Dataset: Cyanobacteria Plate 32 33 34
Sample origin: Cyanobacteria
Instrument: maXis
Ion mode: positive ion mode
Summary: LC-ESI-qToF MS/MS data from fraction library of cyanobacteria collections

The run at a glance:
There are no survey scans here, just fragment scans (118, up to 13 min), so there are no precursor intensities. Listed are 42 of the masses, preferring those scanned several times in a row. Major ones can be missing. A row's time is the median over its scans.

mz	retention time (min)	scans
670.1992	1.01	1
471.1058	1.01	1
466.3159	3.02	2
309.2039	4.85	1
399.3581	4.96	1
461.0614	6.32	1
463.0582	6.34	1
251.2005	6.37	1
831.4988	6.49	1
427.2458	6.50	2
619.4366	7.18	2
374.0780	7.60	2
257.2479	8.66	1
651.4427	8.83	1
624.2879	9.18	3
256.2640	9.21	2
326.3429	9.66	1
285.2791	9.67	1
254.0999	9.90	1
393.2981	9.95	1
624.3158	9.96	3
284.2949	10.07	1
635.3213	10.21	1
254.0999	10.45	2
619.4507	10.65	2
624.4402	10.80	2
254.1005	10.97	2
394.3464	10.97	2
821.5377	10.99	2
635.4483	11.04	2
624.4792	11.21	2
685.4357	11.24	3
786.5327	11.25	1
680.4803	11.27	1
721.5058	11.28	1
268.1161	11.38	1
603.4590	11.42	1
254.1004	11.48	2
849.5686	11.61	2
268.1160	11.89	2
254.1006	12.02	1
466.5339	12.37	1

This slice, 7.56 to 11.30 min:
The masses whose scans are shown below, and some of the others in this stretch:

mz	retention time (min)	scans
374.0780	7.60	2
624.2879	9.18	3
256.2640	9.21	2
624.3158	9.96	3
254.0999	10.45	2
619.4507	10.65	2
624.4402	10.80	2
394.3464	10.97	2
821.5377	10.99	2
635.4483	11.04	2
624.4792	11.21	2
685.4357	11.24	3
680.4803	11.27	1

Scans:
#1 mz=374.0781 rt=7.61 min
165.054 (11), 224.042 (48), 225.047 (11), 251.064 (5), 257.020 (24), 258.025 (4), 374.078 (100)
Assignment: C21H16N3S2+; most likely C21H15N3S2 as [M+H]+. No structure assigned. Confidence 0.78.
Fragment ions:
- m/z 224.042 C13H8N2S+•
- m/z 251.064 C15H11N2S+
- m/z 257.020 C13H9N2S2+
- m/z 374.078 precursor

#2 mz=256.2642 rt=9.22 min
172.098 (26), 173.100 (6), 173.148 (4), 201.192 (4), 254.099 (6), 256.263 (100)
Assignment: Ion formula probably C16H34NO+.

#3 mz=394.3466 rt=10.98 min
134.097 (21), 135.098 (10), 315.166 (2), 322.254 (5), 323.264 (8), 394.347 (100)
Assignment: Tentatively DODPA, CC(C)(C)CC(C)(C)c1ccc(Nc2ccc(C(C)(C)CC(C)(C)C)cc2)cc1 (C28H43N, [M+H]+). A better scan would help confirm this. Confidence 0.67.
Fragment ions:
- m/z 134.097 C9H12N+
- m/z 322.254 C23H32N+ (loss of C5H12)
- m/z 394.347 precursor
Chance of each structure for C28H43N [M+H]+:
- DODPA, CC(C)(C)CC(C)(C)c1ccc(Nc2ccc(C(C)(C)CC(C)(C)C)cc2)cc1, p=0.67
- none of these, p=0.33

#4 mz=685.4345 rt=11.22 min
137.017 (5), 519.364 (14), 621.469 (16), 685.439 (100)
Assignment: Ion formula probably C42H63NaO4P+. Another ion of the same compound would help confirm this.

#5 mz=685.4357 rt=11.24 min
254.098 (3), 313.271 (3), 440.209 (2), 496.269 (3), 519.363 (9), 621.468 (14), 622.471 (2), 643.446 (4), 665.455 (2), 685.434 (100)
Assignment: Ion formula probably C42H63NaO4P+. Another ion of the same compound would help confirm this.

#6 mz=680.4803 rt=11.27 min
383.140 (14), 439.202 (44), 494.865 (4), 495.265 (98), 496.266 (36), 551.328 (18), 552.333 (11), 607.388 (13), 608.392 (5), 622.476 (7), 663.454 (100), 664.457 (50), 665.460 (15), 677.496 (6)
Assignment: Likely Tris(2,4-di-tert-butylphenyl)phosphate, CC(C)(C)c1ccc(OP(=O)(Oc2ccc(C(C)(C)C)cc2C(C)(C)C)Oc2ccc(C(C)(C)C)cc2C(C)(C)C)c(C(C)(C)C)c1 (C42H63O4P, [M+NH4]+). Confidence 0.78.
Fragment ions:
- m/z 383.140 C22H24O4P+
- m/z 439.202 C26H32O4P+
- m/z 495.265 C30H40O4P+
- m/z 551.328 C34H48O4P+
- m/z 552.333 C34H49O4P+•
- m/z 607.388 C38H56O4P+ (loss of C4H11N)
- m/z 663.454 C42H64O4P+ (loss of NH3)
Chance of each structure for C42H63O4P [M+NH4]+:
- Tris(2,4-di-tert-butylphenyl)phosphate, CC(C)(C)c1ccc(OP(=O)(Oc2ccc(C(C)(C)C)cc2C(C)(C)C)Oc2ccc(C(C)(C)C)cc2C(C)(C)C)c(C(C)(C)C)c1, p=0.78
- none of these, p=0.22

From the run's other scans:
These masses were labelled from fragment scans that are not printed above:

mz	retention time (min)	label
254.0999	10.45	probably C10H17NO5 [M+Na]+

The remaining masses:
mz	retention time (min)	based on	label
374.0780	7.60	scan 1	probably C21H15N3S2 [M+H]+
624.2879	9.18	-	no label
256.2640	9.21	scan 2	tentatively C16H34NO+
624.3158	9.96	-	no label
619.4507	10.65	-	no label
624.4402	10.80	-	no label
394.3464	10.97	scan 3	tentatively DODPA, C28H43N [M+H]+, usually a lab contaminant
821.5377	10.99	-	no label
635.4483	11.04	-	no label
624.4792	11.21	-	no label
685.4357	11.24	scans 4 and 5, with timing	probably [M+Na]+ of the molecule that gives 680.4803 (likely Tris(2,4-di-tert-butylphenyl)phosphate), usually a lab contaminant
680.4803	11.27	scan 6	likely Tris(2,4-di-tert-butylphenyl)phosphate, C42H63O4P [M+NH4]+, usually a lab contaminant

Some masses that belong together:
- At 11.27 min, 2 masses probably come from one molecule, likely Tris(2,4-di-tert-butylphenyl)phosphate (C42H63O4P), usually a lab contaminant: 680.4803 [M+NH4]+ and 685.4357 [M+Na]+.